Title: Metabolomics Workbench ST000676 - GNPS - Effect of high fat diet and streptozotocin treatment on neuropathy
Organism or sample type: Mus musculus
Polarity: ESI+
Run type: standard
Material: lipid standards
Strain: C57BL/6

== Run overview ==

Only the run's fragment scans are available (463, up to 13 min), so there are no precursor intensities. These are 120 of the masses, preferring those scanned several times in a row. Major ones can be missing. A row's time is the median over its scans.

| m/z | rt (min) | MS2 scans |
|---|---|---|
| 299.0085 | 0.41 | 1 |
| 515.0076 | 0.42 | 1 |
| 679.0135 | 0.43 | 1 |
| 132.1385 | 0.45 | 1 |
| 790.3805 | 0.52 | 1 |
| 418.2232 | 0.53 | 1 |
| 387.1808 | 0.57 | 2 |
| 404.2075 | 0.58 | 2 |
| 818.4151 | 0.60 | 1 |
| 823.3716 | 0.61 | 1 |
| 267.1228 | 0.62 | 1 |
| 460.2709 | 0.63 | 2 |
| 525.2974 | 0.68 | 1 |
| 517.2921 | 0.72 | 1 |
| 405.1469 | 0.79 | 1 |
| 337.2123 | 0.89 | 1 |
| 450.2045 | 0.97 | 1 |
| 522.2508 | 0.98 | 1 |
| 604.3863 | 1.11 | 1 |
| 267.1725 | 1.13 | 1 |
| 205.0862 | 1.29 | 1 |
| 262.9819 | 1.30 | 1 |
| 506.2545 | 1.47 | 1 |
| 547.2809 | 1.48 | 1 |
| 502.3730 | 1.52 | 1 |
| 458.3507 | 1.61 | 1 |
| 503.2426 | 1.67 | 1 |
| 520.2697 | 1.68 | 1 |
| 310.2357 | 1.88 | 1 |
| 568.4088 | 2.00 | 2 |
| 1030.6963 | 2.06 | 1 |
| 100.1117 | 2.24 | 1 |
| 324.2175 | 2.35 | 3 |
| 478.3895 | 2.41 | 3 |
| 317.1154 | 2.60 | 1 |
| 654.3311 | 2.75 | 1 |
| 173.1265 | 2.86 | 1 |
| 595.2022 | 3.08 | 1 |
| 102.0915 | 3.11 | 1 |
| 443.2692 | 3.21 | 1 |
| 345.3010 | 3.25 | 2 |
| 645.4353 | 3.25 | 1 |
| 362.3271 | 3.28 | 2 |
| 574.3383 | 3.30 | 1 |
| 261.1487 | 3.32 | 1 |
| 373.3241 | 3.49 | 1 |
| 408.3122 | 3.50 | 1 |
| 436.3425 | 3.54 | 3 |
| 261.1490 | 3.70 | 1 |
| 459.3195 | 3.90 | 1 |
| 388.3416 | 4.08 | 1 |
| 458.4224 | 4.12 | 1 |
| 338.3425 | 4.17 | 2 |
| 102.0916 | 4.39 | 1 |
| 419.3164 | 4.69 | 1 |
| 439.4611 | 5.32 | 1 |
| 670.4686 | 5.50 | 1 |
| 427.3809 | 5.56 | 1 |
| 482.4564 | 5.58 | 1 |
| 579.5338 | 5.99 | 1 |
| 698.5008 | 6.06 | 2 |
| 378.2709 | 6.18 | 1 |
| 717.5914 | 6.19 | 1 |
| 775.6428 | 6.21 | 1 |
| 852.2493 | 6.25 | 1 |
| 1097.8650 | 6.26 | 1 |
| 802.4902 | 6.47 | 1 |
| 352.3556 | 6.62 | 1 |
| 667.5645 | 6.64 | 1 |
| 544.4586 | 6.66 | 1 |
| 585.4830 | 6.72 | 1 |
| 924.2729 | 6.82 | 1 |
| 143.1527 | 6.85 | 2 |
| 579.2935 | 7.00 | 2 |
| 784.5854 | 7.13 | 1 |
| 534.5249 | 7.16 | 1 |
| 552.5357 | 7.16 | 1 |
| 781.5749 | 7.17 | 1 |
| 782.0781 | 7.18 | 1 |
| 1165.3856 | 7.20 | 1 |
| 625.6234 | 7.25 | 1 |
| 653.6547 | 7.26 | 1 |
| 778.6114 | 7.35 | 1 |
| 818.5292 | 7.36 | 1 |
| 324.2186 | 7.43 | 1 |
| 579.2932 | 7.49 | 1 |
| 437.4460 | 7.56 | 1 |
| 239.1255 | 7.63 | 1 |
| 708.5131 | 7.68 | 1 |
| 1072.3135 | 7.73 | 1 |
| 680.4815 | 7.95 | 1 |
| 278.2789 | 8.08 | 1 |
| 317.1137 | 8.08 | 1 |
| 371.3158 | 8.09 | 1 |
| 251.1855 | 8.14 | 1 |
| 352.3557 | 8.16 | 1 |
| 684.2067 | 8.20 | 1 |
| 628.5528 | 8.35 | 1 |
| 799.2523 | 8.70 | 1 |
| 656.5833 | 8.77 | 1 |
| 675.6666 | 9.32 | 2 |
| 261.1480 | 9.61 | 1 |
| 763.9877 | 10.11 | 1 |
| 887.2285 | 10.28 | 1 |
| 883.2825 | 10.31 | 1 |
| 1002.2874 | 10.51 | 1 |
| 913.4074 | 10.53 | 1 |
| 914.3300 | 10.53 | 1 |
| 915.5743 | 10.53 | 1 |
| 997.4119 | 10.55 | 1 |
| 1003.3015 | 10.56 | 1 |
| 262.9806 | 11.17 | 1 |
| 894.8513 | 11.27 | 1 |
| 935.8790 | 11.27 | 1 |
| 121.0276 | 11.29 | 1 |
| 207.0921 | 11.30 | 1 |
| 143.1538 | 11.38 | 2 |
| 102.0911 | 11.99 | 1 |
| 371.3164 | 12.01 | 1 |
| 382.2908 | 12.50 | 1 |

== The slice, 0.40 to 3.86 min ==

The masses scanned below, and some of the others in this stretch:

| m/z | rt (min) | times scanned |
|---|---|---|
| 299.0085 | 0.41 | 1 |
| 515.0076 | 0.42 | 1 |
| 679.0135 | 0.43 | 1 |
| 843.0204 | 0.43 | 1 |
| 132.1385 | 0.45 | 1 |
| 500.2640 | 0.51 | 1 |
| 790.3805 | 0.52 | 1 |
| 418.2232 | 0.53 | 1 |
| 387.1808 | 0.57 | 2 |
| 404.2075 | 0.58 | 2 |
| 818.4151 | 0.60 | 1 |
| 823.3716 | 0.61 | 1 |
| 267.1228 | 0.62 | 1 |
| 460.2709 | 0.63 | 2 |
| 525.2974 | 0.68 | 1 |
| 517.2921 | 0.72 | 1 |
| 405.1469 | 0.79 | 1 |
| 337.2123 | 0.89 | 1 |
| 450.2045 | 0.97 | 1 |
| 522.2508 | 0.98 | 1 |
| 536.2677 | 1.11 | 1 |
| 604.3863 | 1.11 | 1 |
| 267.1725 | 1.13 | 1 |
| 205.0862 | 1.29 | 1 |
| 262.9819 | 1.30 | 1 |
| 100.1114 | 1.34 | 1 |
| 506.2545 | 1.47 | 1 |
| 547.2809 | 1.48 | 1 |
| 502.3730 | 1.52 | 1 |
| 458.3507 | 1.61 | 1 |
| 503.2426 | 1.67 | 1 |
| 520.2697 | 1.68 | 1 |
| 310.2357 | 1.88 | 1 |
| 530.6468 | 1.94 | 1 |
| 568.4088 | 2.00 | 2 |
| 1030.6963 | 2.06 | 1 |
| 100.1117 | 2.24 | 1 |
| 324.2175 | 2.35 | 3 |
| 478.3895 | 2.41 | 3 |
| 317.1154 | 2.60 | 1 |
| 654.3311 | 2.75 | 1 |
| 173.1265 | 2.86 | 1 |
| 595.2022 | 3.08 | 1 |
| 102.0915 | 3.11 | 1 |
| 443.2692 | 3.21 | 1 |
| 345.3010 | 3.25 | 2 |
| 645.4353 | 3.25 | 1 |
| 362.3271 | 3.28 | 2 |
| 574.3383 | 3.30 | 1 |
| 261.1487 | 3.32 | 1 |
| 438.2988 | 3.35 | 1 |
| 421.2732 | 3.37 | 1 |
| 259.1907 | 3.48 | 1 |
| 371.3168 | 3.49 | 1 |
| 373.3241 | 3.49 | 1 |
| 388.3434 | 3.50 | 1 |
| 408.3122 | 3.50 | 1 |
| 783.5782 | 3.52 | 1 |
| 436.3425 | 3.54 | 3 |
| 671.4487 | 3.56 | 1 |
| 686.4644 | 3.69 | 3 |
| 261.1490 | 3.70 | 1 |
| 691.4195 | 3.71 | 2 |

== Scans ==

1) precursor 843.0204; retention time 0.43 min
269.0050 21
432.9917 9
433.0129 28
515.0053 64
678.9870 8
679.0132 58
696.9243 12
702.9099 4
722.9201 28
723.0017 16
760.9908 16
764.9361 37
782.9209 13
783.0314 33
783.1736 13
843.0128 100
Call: Probably not a sample metabolite as such: salt cluster ion, C20H30O20Na11+. This scan alone may not settle the call.

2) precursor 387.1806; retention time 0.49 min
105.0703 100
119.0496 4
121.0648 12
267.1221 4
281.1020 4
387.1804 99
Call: Composition C22H27O6+; not identified further.
Peak assignments:
- 387.1804 precursor
- 281.1020 C14H17O6+ (loss of C8H10)
- 267.1221 C14H19O5+ (loss of C8H8O)
- 121.0648 C8H9O+
- 105.0703 C8H9+

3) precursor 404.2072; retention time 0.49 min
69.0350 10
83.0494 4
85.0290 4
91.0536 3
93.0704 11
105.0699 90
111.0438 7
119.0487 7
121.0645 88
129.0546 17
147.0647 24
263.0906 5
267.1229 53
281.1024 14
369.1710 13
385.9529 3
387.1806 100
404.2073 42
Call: Likely formula C22H26O6 ([M+NH4]+, ion C22H30NO6+).
Candidates for C22H26O6 [M+NH4]+, with the chance of each:
- Cc1ccc(C2OC3COC(c4ccc(C)cc4)OC3C(C(O)CO)O2)cc1, p=47%
- Cc1cccc(C2OC3COC(c4cccc(C)c4)OC3C(C(O)CO)O2)c1, p=6%
- Cc1ccccc1C1OC2COC(c3ccccc3C)OC2C(C(O)CO)O1, p=5%
- Cc1ccc(C2OCC(C3OC(c4ccc(C)cc4)OC3C(O)CO)O2)cc1, p=4%
- none of these, p=38%
Peak assignments:
- 404.2073 precursor
- 387.1806 C22H27O6+ (loss of NH3)
- 369.1710 C22H25O5+ (loss of H2O + NH3)
- 281.1024 C14H17O6+ (loss of C8H13N)
- 267.1229 C14H19O5+ (loss of C8H11NO)
- 263.0906 C14H15O5+ (loss of C8H15NO)
- 147.0647 C6H11O4+
- 129.0546 C6H9O3+
- 121.0645 C8H9O+
- 119.0487 C8H7O+
- 111.0438 C6H7O2+
- 105.0699 C8H9+
- 93.0704 C7H9+

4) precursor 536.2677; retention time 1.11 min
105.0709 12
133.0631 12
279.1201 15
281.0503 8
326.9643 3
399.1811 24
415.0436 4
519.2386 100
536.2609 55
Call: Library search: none. No formula scored well. Neutral losses: NH3 to 519.2386. Small ions: 105.0709 C8H9+.

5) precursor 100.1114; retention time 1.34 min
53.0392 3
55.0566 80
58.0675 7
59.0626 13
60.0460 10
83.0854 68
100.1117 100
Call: Ion formula probably C6H14N+. The call may need more than this one scan.

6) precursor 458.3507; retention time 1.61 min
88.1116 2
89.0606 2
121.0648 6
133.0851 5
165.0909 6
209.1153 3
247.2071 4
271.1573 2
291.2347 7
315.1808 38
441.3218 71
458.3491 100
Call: Likely formula C25H44O6 ([M+NH4]+, ion C25H48NO6+). Likely class: Benzene and substituted derivatives.
Candidates for C25H44O6 [M+NH4]+, with the chance of each:
- CCCCCCC(C)(C)c1ccc(OCCOCCOCCOCCOCCO)cc1, p=50%
- CCCCCCCCCc1ccc(OCCOCCOCCOCCOCCO)cc1, p=6%
- CCC(C)CCC(CC)c1ccc(OCCOCCOCCOCCOCCO)cc1, p=4%
- CCCCCC(C)(CC)c1ccc(OCCOCCOCCOCCOCCO)cc1, p=4%
- none of these, p=36%
Peak assignments:
- 458.3491 precursor
- 441.3218 C25H45O6+ (loss of NH3)
- 315.1808 C16H27O6+ (loss of C9H21N)
- 247.2071 C17H27O+
- 209.1153 C12H17O3+
- 165.0909 C10H13O2+
- 121.0648 C8H9O+

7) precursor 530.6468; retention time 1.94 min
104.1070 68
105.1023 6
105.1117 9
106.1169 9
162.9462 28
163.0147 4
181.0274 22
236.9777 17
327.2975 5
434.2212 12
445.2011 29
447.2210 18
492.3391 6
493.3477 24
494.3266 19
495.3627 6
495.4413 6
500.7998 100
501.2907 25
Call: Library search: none. No formula scored well. Small ions: 105.1023 C4H13N2O+, 104.1070 C5H14NO+.

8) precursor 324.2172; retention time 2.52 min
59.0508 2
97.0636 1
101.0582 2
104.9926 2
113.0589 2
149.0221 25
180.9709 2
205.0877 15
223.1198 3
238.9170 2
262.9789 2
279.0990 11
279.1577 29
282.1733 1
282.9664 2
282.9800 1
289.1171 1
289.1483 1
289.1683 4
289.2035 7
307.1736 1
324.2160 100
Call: Composition C18H30NO4+; not identified further.
Peak assignments:
- 324.2160 precursor
- 279.1577 C16H23O4+ (loss of C2H7N)
- 149.0221 C8H5O3+
- 113.0589 C6H9O2+
- 97.0636 C6H9O+

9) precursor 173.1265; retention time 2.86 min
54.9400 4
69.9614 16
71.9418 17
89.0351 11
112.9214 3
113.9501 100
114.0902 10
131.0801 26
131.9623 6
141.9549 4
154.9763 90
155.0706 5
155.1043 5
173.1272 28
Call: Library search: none. No formula scored well. Neutral losses: C3H6 to 131.0801. Small ions: 131.0801 C5H11N2O2+.

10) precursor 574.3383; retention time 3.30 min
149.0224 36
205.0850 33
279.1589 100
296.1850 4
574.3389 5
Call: Ion formula probably C32H48NO8+. Another ion of the same compound would help confirm this.
Peak assignments:
- 574.3389 precursor
- 296.1850 C16H26NO4+
- 279.1589 C16H23O4+
- 205.0850 C12H13O3+
- 149.0224 C8H5O3+

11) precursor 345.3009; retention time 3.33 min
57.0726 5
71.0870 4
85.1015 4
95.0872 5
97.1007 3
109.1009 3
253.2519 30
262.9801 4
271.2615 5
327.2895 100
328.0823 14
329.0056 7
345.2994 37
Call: A weak lead: MG 17:0, C20H40O4, [M+H]+.
Peak assignments:
- 345.2994 precursor
- 327.2895 C20H39O3+ (loss of H2O)
- 271.2615 C17H35O2+ (loss of C3H6O2)
- 253.2519 C17H33O+ (loss of C3H8O3)

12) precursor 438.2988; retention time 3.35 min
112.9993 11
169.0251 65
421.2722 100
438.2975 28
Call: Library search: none. Candidate ion formulas, none certain: C21H45NO6P+ 0.71; C26H41NNaO3+ 0.19. If C21H45NO6P+: fragments: 421.2722 C21H42O6P+, 169.0251 C4H10O5P+, 112.9993 CH6O4P+. Neutral losses: NH3 to 421.2722.

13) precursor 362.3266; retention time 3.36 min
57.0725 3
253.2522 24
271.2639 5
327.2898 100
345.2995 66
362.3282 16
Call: Appears at about the same time as scan 11, and the two masses fit one molecule, C20H40O4, as [M+H]+ there and [M+NH4]+ here. Likely the lipid MG 17:0 (C20H40O4, [M+NH4]+).
Peak assignments:
- 362.3282 precursor
- 345.2995 C20H41O4+ (loss of NH3)
- 327.2898 C20H39O3+ (loss of H2O + NH3)
- 271.2639 C17H35O2+ (loss of C3H9NO2)
- 253.2522 C17H33O+

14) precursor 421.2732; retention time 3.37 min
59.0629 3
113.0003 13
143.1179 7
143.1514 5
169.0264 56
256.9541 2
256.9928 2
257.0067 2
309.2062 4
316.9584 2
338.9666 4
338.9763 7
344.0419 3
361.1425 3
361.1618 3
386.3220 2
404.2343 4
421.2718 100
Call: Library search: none. Candidate ion formulas, none certain: C21H42O6P+ 0.09.

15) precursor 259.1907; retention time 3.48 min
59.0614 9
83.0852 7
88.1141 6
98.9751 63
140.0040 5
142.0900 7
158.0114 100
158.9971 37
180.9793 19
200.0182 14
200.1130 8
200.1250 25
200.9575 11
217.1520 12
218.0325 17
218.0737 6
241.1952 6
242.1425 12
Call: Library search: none. No formula scored well. Small ions: 83.0852 C6H11+, 59.0614 C2H7N2+.

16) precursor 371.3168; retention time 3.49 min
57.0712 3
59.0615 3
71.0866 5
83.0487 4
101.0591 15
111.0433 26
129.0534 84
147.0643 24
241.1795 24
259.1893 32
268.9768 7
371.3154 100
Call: [M+H]+ of Di(2-ethylhexyl) adipate (C22H42O4); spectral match. CCCCC(CC)COC(=O)CCCCC(=O)OCC(CC)CCCC. Belongs to Fatty Acyls.
Peak assignments:
- 371.3154 precursor
- 259.1893 C14H27O4+ (piece *OC(=O)CCCCC(=O)OCC(CC)CCCC)
- 241.1795 C14H25O3+ (piece *C(=O)CCCCC(=O)OCC(CC)CCCC)
- 147.0643 C6H11O4+
- 129.0534 C6H9O3+
- 111.0433 C6H7O2+
- 101.0591 C5H9O2+
- 83.0487 C5H7O+
- 71.0866 C5H11+

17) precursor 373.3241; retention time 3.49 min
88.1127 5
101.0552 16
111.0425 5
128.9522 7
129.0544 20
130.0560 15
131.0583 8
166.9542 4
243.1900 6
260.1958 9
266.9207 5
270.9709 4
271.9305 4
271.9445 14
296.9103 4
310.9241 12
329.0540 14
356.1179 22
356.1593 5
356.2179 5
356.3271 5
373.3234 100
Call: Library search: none. No formula scored well. Small ions: 88.1127 C5H14N+.

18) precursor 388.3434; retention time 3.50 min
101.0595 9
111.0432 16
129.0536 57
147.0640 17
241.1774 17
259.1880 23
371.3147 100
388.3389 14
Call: Appears at about the same time as scan 16, and the two masses fit one molecule, C22H42O4, as [M+H]+ there and [M+NH4]+ here. That would make the ion C22H46NO4+.
Peak assignments:
- 388.3389 precursor
- 371.3147 C22H43O4+ (loss of NH3)
- 259.1880 C14H27O4+ (loss of C8H19N)
- 147.0640 C6H11O4+
- 129.0536 C6H9O3+
- 111.0432 C6H7O2+
- 101.0595 C5H9O2+

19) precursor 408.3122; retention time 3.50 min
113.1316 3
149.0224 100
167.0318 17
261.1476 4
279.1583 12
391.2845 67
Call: Likely formula C24H38O4 ([M+NH4]+, ion C24H42NO4+). Likely class: Benzene and substituted derivatives.
Peak assignments:
- 391.2845 C24H39O4+ (loss of NH3)
- 279.1583 C16H23O4+ (loss of C8H19N)
- 149.0224 C8H5O3+

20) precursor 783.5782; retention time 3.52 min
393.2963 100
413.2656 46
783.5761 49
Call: Likely formula C46H80O8 ([M+Na]+, ion C46H80NaO8+).

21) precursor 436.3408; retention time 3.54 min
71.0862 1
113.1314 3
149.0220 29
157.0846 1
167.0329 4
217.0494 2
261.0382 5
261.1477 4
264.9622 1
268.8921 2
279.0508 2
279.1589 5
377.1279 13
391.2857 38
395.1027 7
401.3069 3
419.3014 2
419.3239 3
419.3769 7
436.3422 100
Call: Likely formula C26H42O4 ([M+NH4]+, ion C26H46NO4+). Likely class: Benzene and substituted derivatives. This scan alone may not settle the call.
Peak assignments:
- 436.3422 precursor
- 401.3069 C26H41O3+ (loss of H2O + NH3)
- 391.2857 C24H39O4+ (loss of C2H7N)
- 279.1589 C16H23O4+ (loss of C10H23N)
- 167.0329 C8H7O4+
- 149.0220 C8H5O3+
- 113.1314 C8H17+

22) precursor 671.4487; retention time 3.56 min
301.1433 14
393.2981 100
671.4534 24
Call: Ion formula probably C38H64NaO8+.
Peak assignments:
- 671.4534 precursor
- 301.1433 C18H21O4+

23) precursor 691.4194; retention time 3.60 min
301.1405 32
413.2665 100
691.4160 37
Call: Composition C40H60NaO8+; not identified further. This scan alone may not settle the call.

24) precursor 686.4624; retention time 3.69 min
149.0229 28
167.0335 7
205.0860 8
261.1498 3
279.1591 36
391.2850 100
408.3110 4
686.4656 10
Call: Ion formula probably C40H64NO8+. Another ion of the same compound would help confirm this.
Peak assignments:
- 686.4656 precursor
- 391.2850 C24H39O4+
- 279.1591 C16H23O4+
- 205.0860 C12H13O3+
- 167.0335 C8H7O4+
- 149.0229 C8H5O3+

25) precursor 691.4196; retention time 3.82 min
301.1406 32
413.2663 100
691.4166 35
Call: Composition C40H60NaO8+; not identified further. This scan alone may not settle the call.

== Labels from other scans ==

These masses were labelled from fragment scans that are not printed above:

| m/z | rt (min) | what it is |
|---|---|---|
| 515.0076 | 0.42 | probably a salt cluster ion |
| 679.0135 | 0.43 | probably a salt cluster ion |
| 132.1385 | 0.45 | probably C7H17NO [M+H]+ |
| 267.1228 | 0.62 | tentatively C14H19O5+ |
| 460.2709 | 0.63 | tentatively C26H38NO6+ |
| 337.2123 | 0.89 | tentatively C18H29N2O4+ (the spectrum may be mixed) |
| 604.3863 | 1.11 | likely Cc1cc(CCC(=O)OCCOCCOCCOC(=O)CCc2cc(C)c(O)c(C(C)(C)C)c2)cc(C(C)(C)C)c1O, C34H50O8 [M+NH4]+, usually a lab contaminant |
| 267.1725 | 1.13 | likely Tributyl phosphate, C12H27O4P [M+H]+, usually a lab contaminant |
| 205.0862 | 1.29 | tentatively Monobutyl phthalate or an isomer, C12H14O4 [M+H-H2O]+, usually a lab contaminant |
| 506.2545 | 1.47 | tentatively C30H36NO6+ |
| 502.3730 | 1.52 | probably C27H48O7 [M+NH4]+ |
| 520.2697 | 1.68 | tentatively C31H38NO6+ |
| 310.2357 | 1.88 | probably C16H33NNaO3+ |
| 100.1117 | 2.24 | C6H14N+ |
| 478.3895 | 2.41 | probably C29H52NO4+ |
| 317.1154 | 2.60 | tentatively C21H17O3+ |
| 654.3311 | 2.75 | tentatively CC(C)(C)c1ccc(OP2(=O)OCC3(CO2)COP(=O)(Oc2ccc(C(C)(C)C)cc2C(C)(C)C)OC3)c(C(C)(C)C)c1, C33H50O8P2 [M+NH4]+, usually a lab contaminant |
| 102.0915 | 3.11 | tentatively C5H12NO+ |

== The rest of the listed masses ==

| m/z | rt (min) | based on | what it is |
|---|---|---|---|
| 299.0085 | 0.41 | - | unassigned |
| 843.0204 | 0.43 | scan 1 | probably a salt cluster ion |
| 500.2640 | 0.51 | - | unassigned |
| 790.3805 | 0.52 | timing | probably [2M+NH4]+ of the molecule that gives 404.2075 (C22H26O6) |
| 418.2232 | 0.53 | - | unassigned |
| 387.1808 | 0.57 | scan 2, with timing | probably [M+H]+ of the molecule that gives 404.2075 (C22H26O6) |
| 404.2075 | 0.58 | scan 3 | probably C22H26O6 [M+NH4]+ |
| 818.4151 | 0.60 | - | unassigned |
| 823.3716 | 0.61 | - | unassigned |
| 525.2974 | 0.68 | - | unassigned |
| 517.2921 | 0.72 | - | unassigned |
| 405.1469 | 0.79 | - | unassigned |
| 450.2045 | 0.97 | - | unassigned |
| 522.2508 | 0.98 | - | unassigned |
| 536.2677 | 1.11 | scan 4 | unassigned |
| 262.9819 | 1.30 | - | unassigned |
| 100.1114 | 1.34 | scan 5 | tentatively C6H14N+ |
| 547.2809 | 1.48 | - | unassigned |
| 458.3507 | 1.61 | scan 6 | probably C25H44O6 [M+NH4]+ |
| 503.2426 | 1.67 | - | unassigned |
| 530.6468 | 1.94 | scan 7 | unassigned |
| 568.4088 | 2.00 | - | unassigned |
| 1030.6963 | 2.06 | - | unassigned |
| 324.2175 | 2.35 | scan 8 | C18H30NO4+ |
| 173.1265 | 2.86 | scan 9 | unassigned |
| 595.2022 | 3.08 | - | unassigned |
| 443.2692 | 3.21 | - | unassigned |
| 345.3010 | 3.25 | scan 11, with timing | probably [M+H]+ of the molecule that gives 362.3271 (likely MG 17:0) |
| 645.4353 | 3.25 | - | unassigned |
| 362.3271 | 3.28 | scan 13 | likely MG 17:0, C20H40O4 [M+NH4]+ |
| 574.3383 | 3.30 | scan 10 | tentatively C32H48NO8+ |
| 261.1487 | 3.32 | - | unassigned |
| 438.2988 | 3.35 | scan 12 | unassigned |
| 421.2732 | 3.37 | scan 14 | unassigned |
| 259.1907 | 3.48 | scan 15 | unassigned |
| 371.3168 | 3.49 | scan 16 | putatively Di(2-ethylhexyl) adipate, C22H42O4 [M+H]+, usually a lab contaminant |
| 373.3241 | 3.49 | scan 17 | unassigned |
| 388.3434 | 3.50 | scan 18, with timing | probably [M+NH4]+ of the molecule that gives 371.3168 (putatively Di(2-ethylhexyl) adipate), usually a lab contaminant |
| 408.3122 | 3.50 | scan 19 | probably C24H38O4 [M+NH4]+ |
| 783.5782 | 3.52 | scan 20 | probably C46H80O8 [M+Na]+ |
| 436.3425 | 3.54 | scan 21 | probably C26H42O4 [M+NH4]+ |
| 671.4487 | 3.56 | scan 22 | tentatively C38H64NaO8+ |
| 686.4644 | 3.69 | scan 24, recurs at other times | tentatively C40H64NO8+ (perhaps background, or a peak's tail) |
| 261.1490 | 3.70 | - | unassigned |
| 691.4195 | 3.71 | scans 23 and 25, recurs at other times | probably C40H60NaO8+ (perhaps background, or a peak's tail) |

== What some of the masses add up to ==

- At 0.58 min, 3 masses probably come from one molecule, C22H26O6: 404.2075 [M+NH4]+, 387.1808 [M+H]+ and 790.3805 [2M+NH4]+.
- At 3.28 min, 2 masses probably come from one molecule, likely MG 17:0 (C20H40O4): 362.3271 [M+NH4]+ and 345.3010 [M+H]+.
- At 3.49 min, 2 masses probably come from one molecule, putatively Di(2-ethylhexyl) adipate (C22H42O4), usually a lab contaminant: 371.3168 [M+H]+ and 388.3434 [M+NH4]+.